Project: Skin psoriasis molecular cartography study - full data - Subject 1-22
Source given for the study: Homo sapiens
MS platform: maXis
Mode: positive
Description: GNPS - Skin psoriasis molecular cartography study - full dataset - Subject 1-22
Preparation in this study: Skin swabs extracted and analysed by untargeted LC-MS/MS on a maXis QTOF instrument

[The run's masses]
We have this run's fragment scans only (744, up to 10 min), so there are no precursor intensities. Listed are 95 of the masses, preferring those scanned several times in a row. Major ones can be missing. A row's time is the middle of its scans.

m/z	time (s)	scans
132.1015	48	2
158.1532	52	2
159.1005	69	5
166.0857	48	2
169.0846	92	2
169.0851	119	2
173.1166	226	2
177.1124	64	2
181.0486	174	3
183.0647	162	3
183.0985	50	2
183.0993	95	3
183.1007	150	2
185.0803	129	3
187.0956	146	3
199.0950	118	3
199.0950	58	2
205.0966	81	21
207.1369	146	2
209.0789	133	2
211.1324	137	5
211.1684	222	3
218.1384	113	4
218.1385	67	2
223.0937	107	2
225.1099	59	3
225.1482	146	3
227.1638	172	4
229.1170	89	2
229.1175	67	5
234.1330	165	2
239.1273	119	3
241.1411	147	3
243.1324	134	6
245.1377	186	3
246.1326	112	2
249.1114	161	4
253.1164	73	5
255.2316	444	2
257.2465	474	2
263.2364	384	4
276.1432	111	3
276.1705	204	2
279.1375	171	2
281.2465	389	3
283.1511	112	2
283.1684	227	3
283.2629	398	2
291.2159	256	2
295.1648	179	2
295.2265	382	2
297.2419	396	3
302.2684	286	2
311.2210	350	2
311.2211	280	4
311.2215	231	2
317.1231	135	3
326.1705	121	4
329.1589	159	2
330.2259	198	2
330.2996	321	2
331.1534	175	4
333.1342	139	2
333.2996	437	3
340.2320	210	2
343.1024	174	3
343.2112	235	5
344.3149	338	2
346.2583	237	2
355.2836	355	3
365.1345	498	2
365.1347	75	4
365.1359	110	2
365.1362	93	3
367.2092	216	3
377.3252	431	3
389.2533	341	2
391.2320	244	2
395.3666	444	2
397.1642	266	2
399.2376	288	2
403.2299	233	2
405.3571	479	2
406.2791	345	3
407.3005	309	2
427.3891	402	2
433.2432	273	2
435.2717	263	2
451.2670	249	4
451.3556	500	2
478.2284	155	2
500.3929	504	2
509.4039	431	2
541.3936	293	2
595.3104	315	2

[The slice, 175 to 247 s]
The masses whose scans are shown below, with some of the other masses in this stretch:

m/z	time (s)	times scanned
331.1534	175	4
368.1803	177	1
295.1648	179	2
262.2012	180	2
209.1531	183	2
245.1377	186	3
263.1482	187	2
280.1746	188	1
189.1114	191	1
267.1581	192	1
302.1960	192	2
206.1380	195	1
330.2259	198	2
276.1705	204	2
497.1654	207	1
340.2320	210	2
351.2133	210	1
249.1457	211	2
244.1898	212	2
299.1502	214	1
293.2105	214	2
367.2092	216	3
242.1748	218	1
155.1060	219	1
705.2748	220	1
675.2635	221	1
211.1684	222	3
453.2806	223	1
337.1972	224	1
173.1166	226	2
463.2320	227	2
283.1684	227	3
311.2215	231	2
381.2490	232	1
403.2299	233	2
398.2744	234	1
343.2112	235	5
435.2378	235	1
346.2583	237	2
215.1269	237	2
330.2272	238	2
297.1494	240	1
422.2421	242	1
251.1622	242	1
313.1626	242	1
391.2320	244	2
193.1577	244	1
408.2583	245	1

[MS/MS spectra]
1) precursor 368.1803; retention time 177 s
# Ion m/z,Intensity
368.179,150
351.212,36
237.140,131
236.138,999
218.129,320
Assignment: Ion C17H26N3O6+, likely [M+H]+ of C17H25N3O6; structure open. Estimated probability 0.90. Class: Pyrimidine nucleosides.
Chance of each structure for C17H25N3O6 [M+H]+: CCCCCC(O)c1cnc2ccn(C3OC(CO)C(O)C3O)c(=O)n12 (in silico), p=0.15; other, p=0.85
Annotated peaks: 368.179: C17H26N3O6+ (precursor); 236.138: C12H18N3O2+

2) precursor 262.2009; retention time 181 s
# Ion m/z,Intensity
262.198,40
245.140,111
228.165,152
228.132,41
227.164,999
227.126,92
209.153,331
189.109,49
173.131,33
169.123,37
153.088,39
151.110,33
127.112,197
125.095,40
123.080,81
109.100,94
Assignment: Ion C13H28NO4+, likely [M+NH4]+ of C13H24O4; structure open. Estimated probability 0.98.
Annotated peaks: 262.198: C13H28NO4+ (precursor); 227.164: C13H23O3+ (loss of H2O + NH3); 209.153: C13H21O2+ (loss of 2 H2O + NH3); 127.112: C8H15O+; 125.095: C8H13O+; 123.080: C8H11O+; 109.100: C8H13+

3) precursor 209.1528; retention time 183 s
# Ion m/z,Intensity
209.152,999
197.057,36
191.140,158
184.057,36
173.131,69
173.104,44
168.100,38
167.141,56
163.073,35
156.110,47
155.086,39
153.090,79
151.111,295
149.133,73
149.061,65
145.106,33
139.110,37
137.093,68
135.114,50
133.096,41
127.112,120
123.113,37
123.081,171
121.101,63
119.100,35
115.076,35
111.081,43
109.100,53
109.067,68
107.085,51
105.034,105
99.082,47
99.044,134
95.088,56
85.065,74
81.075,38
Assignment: Composition C13H21O2+; not identified further. Estimated probability 0.99.
Chance of each structure for C13H20O2 [M+H]+: CC(=O)C=CC12OC1(C)CCCC2(C)C, p=0.33; Nectriatone C, CC(=O)C=CC1(C)C(C)CCC(=O)C1C, p=0.06; 4,5-Dihydro-8,9-dehydrotheaspirone, CC1=CCC2(O1)C(C)CC(=O)CC2(C)C, p=0.04; other, p=0.57
Annotated peaks: 209.152: C13H21O2+ (precursor); 173.131: C13H17+ (loss of 2 H2O); 153.090: C9H13O2+ (loss of C4H8); 151.111: C10H15O+ (loss of C3H6O); 127.112: C8H15O+ (loss of C5H6O); 123.081: C8H11O+ (loss of C5H10O); 121.101: C9H13+ (loss of C4H8O2); 115.076: C6H11O2+ (loss of C7H10); 111.081: C7H11O+ (loss of C6H10O); 109.100: C8H13+; 107.085: C8H11+; 105.034: C7H5O+; 99.044: C5H7O2+; 85.065: C5H9O+

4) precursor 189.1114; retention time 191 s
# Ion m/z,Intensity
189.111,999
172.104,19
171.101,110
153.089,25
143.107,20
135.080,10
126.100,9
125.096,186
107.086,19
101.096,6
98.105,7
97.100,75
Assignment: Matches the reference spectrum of Azelaic acid. Formula C9H16O4, ion [M+H]+, structure O=C(O)CCCCCCCC(=O)O.
Annotated peaks: 189.111: C9H17O4+ (precursor); 171.101: C9H15O3+ (loss of H2O); 153.089: C9H13O2+ (loss of 2 H2O); 143.107: C8H15O2+ (loss of CH2O2); 135.080: C9H11O+ (loss of 3 H2O); 125.096: C8H13O+ (loss of CH2O2 + H2O); 107.086: C8H11+; 97.100: C7H13+ (loss of C2H4O4)

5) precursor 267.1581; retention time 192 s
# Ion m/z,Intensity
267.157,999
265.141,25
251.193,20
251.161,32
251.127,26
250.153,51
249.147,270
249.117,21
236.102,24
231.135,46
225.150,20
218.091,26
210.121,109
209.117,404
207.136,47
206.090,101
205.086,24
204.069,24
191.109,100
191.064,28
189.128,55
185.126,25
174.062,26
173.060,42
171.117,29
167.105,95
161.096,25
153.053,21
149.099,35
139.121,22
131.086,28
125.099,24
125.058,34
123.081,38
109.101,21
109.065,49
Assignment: Ion C15H23O4+, likely [M+H]+ of C15H22O4; structure open. Estimated probability 0.91.
Chance of each structure for C15H22O4 [M+H]+: CC1=COC2OC3(C)CCC4C(C)CCC1C24OO3, p=0.44; Deoxyartemisinin, CC1CCC2C(C)C(=O)OC3OC4(C)CCC1C32O4, p=0.06; CC(=O)C=CC12OC1(C)C(OC(C)=O)CCC2(C)C, p=0.04; other, p=0.46
Annotated peaks: 267.157: C15H23O4+ (precursor); 251.127: C14H19O4+ (loss of CH4); 249.147: C15H21O3+ (loss of H2O); 209.117: C12H17O3+ (loss of C3H6O); 207.136: C13H19O2+ (loss of C2H4O2); 205.086: C12H13O3+; 189.128: C13H17O+ (loss of C2H6O3); 171.117: C13H15+; 167.105: C10H15O2+; 161.096: C11H13O+; 153.053: C8H9O3+; 131.086: C10H11+; 125.058: C7H9O2+; 123.081: C8H11O+; 109.101: C8H13+; 109.065: C7H9O+

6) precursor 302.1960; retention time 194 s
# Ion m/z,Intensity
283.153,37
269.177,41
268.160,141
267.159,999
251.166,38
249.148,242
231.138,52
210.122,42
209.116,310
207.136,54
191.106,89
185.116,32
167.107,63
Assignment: Ion C15H28NO5+, likely [M+NH4]+ of C15H24O5; structure open. Estimated probability 0.97.
Annotated peaks: 267.159: C15H23O4+ (loss of H2O + NH3); 249.148: C15H21O3+ (loss of 2 H2O + NH3); 231.138: C15H19O2+; 209.116: C12H17O3+; 207.136: C13H19O2+; 191.106: C12H15O2+; 167.107: C10H15O2+

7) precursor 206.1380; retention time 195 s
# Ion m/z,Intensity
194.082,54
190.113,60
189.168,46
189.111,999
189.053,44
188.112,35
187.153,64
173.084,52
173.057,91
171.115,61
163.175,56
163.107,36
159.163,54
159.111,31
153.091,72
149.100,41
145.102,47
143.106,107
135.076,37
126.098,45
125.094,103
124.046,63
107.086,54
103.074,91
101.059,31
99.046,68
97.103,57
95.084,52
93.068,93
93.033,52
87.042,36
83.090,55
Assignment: Comes out with scan 4, and the two masses fit one molecule, C9H16O4, as [M+H]+ there and [M+NH4]+ here. That would make the ion C9H20NO4+.
Annotated peaks: 189.111: C9H17O4+ (loss of NH3); 153.091: C9H13O2+ (loss of 2 H2O + NH3); 143.106: C8H15O2+ (loss of CH5NO2); 107.086: C8H11+; 103.074: C5H11O2+; 93.068: C7H9+; 93.033: C6H5O+

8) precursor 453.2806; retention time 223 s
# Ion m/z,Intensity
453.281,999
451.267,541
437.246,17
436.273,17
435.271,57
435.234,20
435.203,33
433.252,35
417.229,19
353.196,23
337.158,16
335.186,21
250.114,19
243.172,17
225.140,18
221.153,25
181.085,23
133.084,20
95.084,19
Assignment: Mass differences fit H2O to 435.271. Formula candidates: C20H41N2O9+, score 0.50.

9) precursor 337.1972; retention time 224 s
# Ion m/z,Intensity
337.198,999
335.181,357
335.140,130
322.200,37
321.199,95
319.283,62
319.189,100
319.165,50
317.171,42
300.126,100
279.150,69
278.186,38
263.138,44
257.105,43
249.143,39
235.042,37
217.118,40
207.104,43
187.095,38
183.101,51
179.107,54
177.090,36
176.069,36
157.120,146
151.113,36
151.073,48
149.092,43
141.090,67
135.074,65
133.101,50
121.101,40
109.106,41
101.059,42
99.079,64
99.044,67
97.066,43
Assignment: Low-mass fragments fit 133.101 C10H13+, 121.101 C9H13+.

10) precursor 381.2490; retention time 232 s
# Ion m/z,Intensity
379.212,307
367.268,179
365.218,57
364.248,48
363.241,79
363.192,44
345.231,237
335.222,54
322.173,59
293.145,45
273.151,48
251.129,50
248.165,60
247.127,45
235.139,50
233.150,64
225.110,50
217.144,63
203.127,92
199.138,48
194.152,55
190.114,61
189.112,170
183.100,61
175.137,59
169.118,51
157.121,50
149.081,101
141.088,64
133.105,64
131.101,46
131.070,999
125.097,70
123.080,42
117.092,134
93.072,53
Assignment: Ion C18H37O8+, likely [M+H]+ of C18H36O8; structure open. Estimated probability 0.89. Class: Organooxygen compounds. This scan alone may not settle the call.
Chance of each structure for C18H36O8 [M+H]+: CC(O)COC(C)COC(C)COC(C)COC(C)COC(C)C(=O)O (in silico), p=0.12; CC(O)COC(C)COC(C)COC(C)C(=O)OC(C)COC(C)CO, p=0.08; CC(O)COC(C)COC(C)COC(C)COC(C)COCCC(=O)O, p=0.03; other, p=0.77
Annotated peaks: 365.218: C17H33O8+ (loss of CH4); 217.144: C11H21O4+; 203.127: C10H19O4+; 189.112: C9H17O4+; 183.100: C10H15O3+; 157.121: C9H17O2+; 149.081: C6H13O4+; 131.070: C6H11O3+; 123.080: C8H11O+; 117.092: C6H13O2+

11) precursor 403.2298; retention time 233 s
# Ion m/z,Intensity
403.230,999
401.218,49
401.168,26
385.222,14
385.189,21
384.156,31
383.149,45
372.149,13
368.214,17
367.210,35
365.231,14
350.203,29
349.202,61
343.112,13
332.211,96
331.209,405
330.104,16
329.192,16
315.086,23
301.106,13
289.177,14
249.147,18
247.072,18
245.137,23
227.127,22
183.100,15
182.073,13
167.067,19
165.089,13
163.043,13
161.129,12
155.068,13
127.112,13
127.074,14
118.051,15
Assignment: Comes out with scan 10, and together they fit one molecule, C18H36O8, as [M+H]+ there and [M+Na]+ here. So this ion is probably C18H36NaO8+.
Chance of each structure for C18H36O8 [M+Na]+: CC(O)COC(C)COC(C)COC(C)COC(C)COCCC(=O)O, p=0.23; CCC(C)COCCOCCOCCOCCOCCOCCC(=O)O, p=0.09; other, p=0.68
Annotated peaks: 403.230: C18H36NaO8+ (precursor); 249.147: C15H21O3+; 167.067: C7H12NaO3+

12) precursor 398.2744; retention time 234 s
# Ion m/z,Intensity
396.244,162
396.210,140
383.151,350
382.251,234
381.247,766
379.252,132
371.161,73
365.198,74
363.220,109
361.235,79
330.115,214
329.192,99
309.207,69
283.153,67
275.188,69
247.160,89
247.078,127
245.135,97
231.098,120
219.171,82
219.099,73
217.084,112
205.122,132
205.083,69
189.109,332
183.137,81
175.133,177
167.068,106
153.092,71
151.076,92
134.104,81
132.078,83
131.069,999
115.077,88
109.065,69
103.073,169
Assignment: Elutes with scan 10, and together they fit one molecule, C18H36O8, as [M+H]+ there and [M+NH4]+ here. So this ion is probably C18H40NO8+.

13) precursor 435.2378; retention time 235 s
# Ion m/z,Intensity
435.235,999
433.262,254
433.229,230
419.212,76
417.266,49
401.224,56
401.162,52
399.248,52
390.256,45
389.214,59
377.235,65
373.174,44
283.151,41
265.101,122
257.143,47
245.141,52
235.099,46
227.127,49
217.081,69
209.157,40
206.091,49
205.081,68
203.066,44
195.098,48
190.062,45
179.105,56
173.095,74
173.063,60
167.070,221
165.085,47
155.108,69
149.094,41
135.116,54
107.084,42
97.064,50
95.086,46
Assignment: Low-mass fragments fit 135.116 C10H15+, 95.086 C7H11+.

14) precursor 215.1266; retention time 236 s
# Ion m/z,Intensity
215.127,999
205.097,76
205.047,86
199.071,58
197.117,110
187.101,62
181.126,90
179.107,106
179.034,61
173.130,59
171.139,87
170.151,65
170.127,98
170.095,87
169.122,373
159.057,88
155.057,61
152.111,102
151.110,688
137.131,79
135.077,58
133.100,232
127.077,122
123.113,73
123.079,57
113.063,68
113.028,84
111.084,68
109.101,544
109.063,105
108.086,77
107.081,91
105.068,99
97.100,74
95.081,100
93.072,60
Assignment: Composition C11H19O4+; not identified further.

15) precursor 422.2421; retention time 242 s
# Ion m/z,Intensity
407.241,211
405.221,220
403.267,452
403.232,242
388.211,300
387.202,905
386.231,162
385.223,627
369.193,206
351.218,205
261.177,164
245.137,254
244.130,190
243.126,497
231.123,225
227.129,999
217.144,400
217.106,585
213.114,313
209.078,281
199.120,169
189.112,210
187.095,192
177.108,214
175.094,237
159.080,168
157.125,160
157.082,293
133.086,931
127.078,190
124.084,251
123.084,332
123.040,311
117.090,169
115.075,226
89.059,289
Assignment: Mass differences fit H2O + NH3 to 387.202. Low-mass fragments fit 89.059 C4H9O2+. Often a marker: 89.059 (polyethylene glycol unit); isomers are possible.

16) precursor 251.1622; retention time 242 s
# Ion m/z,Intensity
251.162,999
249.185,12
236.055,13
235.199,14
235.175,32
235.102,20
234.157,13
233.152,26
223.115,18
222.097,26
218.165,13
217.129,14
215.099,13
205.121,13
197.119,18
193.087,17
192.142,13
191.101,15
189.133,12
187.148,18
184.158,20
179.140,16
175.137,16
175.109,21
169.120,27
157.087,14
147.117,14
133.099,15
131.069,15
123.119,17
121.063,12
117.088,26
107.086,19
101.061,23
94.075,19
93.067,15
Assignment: Ion formula probably C15H23O3+. This scan alone may not settle the call.

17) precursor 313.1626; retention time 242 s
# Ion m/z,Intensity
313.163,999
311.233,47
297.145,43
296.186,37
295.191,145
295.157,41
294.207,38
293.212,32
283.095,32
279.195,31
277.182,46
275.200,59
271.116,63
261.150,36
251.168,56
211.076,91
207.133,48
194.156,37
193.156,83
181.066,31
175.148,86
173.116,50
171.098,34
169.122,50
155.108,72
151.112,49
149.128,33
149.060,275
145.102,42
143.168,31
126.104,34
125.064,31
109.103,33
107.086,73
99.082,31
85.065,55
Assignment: Ion formula probably C14H26NaO6+. Another ion of the same compound would help confirm this.

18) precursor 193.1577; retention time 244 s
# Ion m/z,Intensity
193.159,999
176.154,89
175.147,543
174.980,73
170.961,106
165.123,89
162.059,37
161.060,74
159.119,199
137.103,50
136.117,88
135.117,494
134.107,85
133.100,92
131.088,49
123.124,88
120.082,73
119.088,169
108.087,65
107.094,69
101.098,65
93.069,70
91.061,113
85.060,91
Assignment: Mass differences fit H2O to 175.147. Low-mass fragments fit 135.117 C10H15+, 93.069 C7H9+.

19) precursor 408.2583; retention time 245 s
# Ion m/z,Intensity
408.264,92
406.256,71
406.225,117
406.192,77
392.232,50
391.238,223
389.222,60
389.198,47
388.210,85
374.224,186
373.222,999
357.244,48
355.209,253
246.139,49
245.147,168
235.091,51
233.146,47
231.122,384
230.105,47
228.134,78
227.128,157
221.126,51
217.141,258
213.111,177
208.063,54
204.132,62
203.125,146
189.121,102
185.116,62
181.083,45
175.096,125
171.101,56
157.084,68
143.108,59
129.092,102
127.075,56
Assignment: Ion formula probably C19H38NO8+.
Annotated peaks: 373.222: C19H33O7+ (loss of H2O + NH3); 355.209: C19H31O6+ (loss of 2 H2O + NH3); 231.122: C11H19O5+; 213.111: C11H17O4+; 185.116: C10H17O3+; 175.096: C8H15O4+; 171.101: C9H15O3+; 157.084: C8H13O3+; 129.092: C7H13O2+; 127.075: C7H11O2+

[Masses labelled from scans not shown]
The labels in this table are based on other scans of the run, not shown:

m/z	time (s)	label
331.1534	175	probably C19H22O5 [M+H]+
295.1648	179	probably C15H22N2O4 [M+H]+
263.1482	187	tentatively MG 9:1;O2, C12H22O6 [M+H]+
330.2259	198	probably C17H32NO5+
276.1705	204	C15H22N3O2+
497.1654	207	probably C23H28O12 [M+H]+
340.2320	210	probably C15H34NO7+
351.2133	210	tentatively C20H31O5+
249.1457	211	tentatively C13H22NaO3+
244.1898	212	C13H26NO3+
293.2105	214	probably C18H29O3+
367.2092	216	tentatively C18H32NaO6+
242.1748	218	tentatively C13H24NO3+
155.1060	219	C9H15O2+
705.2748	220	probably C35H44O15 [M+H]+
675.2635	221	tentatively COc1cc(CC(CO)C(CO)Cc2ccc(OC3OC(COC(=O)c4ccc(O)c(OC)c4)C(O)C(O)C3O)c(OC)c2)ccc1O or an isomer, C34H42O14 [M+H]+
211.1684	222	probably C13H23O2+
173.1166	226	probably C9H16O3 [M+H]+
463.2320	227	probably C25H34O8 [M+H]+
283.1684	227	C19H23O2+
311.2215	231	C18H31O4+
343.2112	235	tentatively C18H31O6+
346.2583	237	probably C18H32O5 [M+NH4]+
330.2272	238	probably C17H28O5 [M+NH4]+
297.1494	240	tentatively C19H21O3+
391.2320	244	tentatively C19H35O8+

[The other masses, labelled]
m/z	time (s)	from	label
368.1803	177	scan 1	probably C17H25N3O6 [M+H]+
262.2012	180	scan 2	probably C13H24O4 [M+NH4]+
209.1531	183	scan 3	C13H21O2+
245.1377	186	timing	probably [M+H-H2O]+ of the molecule that gives 263.1482 (tentatively MG 9:1;O2)
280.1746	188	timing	probably [M+NH4]+ of the molecule that gives 263.1482 (tentatively MG 9:1;O2)
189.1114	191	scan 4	putatively Azelaic acid, C9H16O4 [M+H]+
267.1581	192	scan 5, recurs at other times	probably C15H22O4 [M+H]+ (perhaps background, or a peak's tail)
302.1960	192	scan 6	probably C15H24O5 [M+NH4]+
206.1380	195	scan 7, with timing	probably [M+NH4]+ of the molecule that gives 189.1114 (putatively Azelaic acid)
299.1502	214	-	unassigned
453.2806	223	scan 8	unassigned
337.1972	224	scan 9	unassigned
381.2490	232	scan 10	probably C18H36O8 [M+H]+
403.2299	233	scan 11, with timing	probably [M+Na]+ of the molecule that gives 381.2490 (C18H36O8)
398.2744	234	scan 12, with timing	probably [M+NH4]+ of the molecule that gives 381.2490 (C18H36O8)
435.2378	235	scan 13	unassigned
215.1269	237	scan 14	probably C11H19O4+
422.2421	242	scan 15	unassigned
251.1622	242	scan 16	tentatively C15H23O3+
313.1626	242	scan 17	tentatively C14H26NaO6+
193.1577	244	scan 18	unassigned
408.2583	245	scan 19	tentatively C19H38NO8+

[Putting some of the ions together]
- At 187 s, 3 masses probably come from one molecule, tentatively MG 9:1;O2 (C12H22O6): 263.1482 [M+H]+, 280.1746 [M+NH4]+ and 245.1377 [M+H-H2O]+.
- At 191 s, 2 masses probably come from one molecule, putatively Azelaic acid (C9H16O4): 189.1114 [M+H]+ and 206.1380 [M+NH4]+.
- At 232 s, 3 masses probably come from one molecule, C18H36O8: 381.2490 [M+H]+, 403.2299 [M+Na]+ and 398.2744 [M+NH4]+.